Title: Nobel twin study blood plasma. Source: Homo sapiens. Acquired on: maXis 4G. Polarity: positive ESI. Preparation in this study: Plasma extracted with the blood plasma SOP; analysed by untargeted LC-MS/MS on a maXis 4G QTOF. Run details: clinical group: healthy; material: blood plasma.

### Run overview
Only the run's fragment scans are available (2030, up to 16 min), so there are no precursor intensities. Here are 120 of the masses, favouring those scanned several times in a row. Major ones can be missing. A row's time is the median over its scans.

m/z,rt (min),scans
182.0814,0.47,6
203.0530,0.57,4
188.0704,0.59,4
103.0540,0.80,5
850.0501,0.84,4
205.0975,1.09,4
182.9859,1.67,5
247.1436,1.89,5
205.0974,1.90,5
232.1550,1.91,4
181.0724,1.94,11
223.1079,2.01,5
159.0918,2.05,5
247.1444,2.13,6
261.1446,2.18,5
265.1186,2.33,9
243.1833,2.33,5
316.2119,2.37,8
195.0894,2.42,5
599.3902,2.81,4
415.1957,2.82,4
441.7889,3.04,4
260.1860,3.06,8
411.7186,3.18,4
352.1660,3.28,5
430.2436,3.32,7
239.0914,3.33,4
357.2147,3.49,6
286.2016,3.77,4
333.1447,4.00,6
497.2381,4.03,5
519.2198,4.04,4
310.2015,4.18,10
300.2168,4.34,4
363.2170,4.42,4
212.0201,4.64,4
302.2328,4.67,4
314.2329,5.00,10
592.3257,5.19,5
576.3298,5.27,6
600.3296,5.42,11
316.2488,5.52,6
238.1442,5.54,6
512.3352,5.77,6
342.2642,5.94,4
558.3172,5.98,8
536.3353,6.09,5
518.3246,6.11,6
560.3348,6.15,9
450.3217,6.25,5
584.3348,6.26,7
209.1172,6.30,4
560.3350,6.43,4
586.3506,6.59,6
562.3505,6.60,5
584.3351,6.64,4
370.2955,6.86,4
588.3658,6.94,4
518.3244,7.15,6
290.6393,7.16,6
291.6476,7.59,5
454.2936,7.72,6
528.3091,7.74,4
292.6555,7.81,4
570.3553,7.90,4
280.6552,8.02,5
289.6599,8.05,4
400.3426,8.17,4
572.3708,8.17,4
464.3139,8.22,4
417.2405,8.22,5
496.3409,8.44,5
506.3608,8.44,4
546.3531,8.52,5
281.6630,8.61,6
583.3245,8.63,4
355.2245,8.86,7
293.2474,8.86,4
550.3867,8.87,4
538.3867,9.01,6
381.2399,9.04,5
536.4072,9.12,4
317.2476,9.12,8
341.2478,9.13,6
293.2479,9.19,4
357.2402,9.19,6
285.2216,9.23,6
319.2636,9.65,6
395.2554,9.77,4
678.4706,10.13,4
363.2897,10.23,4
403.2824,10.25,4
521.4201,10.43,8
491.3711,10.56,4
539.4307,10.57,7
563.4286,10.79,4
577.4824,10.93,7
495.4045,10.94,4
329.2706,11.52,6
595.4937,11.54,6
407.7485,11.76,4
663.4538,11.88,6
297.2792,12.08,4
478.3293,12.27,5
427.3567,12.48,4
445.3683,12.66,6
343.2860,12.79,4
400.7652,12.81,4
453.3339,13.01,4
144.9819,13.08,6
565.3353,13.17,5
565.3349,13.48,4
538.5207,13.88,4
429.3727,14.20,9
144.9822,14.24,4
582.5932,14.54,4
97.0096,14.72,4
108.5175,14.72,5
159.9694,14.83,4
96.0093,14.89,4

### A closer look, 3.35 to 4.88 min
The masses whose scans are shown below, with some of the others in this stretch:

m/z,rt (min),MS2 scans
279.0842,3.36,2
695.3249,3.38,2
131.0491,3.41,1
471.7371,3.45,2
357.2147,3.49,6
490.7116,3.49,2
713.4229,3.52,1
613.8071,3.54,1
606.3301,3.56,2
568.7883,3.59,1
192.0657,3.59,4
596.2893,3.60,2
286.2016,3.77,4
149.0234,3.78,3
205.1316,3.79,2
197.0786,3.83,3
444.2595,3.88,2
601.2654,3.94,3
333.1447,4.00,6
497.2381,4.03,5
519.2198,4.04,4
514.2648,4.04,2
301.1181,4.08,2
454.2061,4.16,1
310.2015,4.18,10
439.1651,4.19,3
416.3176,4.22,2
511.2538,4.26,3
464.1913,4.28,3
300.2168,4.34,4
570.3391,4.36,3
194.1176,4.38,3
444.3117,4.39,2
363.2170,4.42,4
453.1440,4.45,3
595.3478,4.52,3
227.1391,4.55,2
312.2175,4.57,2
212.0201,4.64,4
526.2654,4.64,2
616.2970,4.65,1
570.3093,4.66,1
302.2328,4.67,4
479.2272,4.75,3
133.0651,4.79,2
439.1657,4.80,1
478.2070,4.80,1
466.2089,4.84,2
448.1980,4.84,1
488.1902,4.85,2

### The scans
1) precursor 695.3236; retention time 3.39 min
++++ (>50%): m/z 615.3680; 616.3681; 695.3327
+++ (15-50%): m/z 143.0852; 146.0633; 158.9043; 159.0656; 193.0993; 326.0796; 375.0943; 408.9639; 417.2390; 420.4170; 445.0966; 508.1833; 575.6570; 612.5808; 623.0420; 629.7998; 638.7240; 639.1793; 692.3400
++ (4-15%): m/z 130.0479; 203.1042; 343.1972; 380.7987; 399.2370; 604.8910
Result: Mass differences fit SO3 to 615.3680. Small ions: 143.0852 C11H11+.

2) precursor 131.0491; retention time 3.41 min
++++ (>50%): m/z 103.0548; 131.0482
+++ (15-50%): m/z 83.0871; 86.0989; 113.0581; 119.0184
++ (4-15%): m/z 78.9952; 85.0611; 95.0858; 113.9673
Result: Likely formula C9H6O ([M+H]+, ion C9H7O+).

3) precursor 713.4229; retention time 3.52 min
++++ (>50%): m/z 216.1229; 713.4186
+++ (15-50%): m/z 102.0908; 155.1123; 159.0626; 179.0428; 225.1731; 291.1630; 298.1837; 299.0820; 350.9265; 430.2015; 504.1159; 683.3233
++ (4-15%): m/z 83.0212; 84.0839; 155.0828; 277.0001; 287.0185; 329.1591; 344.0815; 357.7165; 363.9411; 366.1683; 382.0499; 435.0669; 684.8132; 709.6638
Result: Small ions: 102.0908 C5H12NO+.

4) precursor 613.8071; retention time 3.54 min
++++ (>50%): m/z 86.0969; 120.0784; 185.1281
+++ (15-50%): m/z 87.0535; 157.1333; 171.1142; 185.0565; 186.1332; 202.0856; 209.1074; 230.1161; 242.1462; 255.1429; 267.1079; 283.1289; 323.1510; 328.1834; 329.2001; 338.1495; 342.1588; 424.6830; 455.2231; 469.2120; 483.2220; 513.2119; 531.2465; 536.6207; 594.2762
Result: Small ions: 157.1333 C8H17N2O+, 86.0969 C5H12N+.

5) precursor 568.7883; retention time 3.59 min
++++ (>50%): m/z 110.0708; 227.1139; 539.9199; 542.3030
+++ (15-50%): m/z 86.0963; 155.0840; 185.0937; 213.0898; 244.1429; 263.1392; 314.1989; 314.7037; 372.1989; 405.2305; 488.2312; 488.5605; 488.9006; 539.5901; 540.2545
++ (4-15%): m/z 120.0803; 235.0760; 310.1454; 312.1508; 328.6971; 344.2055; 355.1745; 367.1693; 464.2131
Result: Small ions: 120.0803 C8H10N+, 110.0708 C5H8N3+, 86.0963 C5H12N+.

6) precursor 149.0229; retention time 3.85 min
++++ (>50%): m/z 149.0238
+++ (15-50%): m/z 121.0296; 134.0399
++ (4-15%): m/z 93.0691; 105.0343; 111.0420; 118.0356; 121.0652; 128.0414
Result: Ion formula probably C8H5O3+. This scan alone may not settle the call.

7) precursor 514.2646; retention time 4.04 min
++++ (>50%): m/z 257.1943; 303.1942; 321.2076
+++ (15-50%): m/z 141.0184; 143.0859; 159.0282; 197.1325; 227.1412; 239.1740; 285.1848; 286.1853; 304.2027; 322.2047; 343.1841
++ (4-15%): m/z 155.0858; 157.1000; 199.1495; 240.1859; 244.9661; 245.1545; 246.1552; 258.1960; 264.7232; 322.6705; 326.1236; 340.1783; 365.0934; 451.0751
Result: Composition C25H40NO10+; not identified further.

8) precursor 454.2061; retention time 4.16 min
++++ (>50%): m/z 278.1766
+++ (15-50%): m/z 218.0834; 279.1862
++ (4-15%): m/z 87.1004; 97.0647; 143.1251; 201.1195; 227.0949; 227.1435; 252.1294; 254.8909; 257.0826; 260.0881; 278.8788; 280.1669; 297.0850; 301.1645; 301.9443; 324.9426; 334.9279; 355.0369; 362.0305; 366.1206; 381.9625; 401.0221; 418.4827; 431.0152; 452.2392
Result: Ion formula probably C22H32NO9+. This scan alone may not settle the call.

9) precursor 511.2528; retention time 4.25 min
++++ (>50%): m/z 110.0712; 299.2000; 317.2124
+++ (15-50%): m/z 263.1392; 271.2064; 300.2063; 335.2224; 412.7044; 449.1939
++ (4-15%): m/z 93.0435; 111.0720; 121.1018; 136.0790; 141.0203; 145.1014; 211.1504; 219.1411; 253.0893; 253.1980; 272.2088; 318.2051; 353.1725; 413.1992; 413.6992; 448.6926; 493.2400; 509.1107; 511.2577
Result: Composition C26H39O10+; not identified further. This scan alone may not settle the call.

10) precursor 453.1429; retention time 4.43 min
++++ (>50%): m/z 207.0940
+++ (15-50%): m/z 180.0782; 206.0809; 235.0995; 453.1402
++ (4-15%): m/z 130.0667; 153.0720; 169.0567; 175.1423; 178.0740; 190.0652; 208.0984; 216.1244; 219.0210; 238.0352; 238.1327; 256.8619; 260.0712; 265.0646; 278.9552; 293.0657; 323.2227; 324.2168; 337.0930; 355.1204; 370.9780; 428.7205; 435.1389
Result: Likely formula C22H21ClN6O3 ([M+H]+, ion C22H22ClN6O3+). This scan alone may not settle the call. Confidence 0.87.
Peak formulas, by exact mass:
  453.1402 = C22H22ClN6O3+ (precursor)
  355.1204 = C20H20ClN2O2+ (loss of C2H2N4O)
  260.0712 = C17H10NO2+
  235.0995 = C13H16ClN2+
  219.0210 = C12H8ClO2+
  216.1244 = C11H14N5+
  207.0940 = C13H16Cl+
  190.0652 = C14H8N+
  178.0740 = C6H13ClN3O+

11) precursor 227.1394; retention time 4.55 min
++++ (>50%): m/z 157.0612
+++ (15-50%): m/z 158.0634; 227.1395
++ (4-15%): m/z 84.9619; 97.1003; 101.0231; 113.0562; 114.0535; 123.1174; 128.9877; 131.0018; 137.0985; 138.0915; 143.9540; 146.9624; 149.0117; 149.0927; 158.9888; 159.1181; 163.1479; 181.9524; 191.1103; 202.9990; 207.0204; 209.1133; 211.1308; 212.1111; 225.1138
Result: Ion formula probably C11H19N2O3+. Confidence 0.84.
Possible structures for C11H18N2O3 [M+H]+ (probability):
  pentobarbital, CCCC(C)C1(CC)C(=O)NC(=O)NC1=O, p=26%
  Amobarbital, CCC1(CCC(C)C)C(=O)N=C(O)NC1=O, p=10%
  other, p=64%
Peak formulas, by exact mass:
  227.1395 = C11H19N2O3+ (precursor)
  157.0612 = C6H9N2O3+ (loss of C5H10)
  149.0927 = C5H13N2O3+ (loss of C6H6)
  138.0915 = C8H12NO+ (loss of C3H7NO2)
  123.1174 = C9H15+
  101.0231 = C4H5O3+
  97.1003 = C7H13+

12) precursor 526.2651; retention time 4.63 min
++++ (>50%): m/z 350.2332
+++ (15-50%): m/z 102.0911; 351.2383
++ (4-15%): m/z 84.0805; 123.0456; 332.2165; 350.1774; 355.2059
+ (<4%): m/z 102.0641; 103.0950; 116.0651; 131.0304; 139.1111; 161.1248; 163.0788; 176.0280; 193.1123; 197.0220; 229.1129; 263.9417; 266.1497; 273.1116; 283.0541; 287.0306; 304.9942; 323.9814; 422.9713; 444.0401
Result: Ion formula probably C26H40NO10+. Confidence 0.80.
Peak formulas, by exact mass:
  350.2332 = C20H32NO4+
  102.0911 = C5H12NO+
  84.0805 = C5H10N+

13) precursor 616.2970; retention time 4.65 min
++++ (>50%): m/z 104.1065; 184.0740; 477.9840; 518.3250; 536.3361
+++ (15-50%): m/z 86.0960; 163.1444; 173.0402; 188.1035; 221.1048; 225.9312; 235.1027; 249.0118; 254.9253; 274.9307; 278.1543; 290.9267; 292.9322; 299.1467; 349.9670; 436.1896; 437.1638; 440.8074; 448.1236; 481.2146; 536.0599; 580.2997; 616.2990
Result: Small ions: 163.1444 C7H19N2O2+, 104.1065 C5H14NO+, 86.0960 C5H12N+.

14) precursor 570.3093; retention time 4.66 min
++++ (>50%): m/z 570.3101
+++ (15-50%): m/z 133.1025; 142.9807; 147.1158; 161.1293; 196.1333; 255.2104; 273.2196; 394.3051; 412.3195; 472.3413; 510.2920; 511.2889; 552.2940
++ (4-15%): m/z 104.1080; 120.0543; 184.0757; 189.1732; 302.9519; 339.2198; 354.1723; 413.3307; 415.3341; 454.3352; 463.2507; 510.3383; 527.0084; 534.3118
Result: Ion formula probably C29H48NO8S+. This scan alone may not settle the call.

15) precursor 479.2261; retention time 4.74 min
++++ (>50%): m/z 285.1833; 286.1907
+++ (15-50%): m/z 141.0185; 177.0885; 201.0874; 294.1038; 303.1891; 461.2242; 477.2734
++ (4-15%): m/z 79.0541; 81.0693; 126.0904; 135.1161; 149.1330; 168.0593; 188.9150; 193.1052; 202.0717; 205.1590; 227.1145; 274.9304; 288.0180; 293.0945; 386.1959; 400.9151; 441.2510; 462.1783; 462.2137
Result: Ion formula probably C25H35O9+. This scan alone may not settle the call.

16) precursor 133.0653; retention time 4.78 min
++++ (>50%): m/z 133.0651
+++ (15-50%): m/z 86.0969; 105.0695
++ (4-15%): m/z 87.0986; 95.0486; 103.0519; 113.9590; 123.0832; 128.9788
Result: Mass differences fit CO to 105.0695. Small ions: 105.0695 C8H9+, 86.0969 C5H12N+.

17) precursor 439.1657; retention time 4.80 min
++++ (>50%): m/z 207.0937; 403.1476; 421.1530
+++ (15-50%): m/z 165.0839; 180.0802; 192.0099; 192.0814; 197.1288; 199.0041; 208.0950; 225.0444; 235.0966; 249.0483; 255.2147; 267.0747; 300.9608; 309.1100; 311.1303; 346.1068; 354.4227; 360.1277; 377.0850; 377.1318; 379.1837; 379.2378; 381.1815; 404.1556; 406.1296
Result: Ion formula probably C22H24ClN6O2+. This scan alone may not settle the call.

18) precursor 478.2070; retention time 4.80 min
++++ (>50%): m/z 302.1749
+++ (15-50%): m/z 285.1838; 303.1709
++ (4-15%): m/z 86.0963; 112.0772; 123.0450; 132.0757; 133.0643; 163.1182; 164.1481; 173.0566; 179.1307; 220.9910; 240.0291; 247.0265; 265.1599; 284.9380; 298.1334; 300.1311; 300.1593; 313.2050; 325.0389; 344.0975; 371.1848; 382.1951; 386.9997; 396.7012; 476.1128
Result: Ion formula probably C24H32NO9+. Confidence 0.55.
Peak formulas, by exact mass:
  371.1848 = C22H27O5+
  344.0975 = C14H18NO9+
  302.1749 = C18H24NO3+
  300.1593 = C18H22NO3+
  285.1838 = C19H25O2+
  133.0643 = C9H9O+
  123.0450 = C7H7O2+
  86.0963 = C5H12N+

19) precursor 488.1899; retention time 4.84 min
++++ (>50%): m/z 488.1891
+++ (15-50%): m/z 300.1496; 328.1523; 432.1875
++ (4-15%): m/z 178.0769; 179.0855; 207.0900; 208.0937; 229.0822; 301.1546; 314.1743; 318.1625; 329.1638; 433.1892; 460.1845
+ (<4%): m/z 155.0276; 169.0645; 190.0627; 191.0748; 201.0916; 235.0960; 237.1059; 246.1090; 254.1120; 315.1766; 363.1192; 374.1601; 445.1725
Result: Likely formula C24H27N5O5 ([M+Na]+, ion C24H27N5NaO5+). Confidence 0.85. Class: Carboxylic acids and derivatives. This ion alone may not settle the call.
Peak formulas, by exact mass:
  488.1891 = C24H27N5NaO5+ (precursor)
  329.1638 = C22H21N2O+
  314.1743 = C19H24NO3+
  300.1496 = C20H18N3+
  254.1120 = C9H17N3NaO4+
  246.1090 = C9H16N3O5+
  229.0822 = C9H13N2O5+
  207.0900 = C12H12N2Na+
  201.0916 = C13H13O2+
  190.0627 = C12H9NNa+
  179.0855 = C14H11+
  178.0769 = C14H10+•
  169.0645 = C12H9O+

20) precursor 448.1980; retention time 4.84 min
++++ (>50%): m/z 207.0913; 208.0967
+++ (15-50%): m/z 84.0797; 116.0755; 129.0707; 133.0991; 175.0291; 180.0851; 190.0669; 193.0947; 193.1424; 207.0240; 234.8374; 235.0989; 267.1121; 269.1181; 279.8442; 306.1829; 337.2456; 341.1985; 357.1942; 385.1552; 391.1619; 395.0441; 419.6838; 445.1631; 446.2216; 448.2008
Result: Composition C24H26N5O4+; not identified further. This ion alone may not settle the call.

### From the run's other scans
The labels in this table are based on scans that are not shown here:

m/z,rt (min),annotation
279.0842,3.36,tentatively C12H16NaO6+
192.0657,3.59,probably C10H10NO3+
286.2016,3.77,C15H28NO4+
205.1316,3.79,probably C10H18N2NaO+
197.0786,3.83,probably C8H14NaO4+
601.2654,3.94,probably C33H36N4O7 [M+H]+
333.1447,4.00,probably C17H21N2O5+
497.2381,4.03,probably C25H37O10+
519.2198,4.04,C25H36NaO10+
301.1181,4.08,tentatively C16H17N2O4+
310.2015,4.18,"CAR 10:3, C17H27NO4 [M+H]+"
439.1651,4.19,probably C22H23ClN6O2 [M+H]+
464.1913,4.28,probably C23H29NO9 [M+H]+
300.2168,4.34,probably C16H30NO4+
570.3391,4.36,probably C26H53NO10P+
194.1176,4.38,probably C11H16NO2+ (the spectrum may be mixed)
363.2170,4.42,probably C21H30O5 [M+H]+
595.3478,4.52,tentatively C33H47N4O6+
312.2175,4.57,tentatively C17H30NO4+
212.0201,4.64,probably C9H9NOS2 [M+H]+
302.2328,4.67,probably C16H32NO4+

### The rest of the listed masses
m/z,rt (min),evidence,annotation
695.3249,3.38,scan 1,unassigned
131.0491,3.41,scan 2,probably C9H6O [M+H]+
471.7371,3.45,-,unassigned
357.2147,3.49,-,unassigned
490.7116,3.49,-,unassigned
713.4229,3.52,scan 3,unassigned
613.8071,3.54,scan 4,unassigned
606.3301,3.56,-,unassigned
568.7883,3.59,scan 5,unassigned
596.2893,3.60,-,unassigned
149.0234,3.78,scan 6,tentatively C8H5O3+
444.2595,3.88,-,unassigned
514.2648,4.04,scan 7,probably C25H40NO10+
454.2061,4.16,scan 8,tentatively C22H32NO9+
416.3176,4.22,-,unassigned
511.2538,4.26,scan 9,probably C26H39O10+
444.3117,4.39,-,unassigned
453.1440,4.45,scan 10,probably C22H21ClN6O3 [M+H]+
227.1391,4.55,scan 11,tentatively C11H19N2O3+
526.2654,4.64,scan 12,tentatively C26H40NO10+
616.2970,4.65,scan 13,unassigned
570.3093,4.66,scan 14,tentatively C29H48NO8S+
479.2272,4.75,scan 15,tentatively C25H35O9+
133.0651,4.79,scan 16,unassigned
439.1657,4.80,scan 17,tentatively C22H24ClN6O2+
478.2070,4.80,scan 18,tentatively C24H32NO9+
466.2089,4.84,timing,probably [M+H]+ of the molecule that gives 488.1902 (C24H27N5O5)
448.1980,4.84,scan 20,probably C24H26N5O4+
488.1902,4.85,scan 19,probably C24H27N5O5 [M+Na]+

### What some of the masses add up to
- At 4.85 min, 2 masses probably come from one molecule, C24H27N5O5: 488.1902 [M+Na]+ and 466.2089 [M+H]+.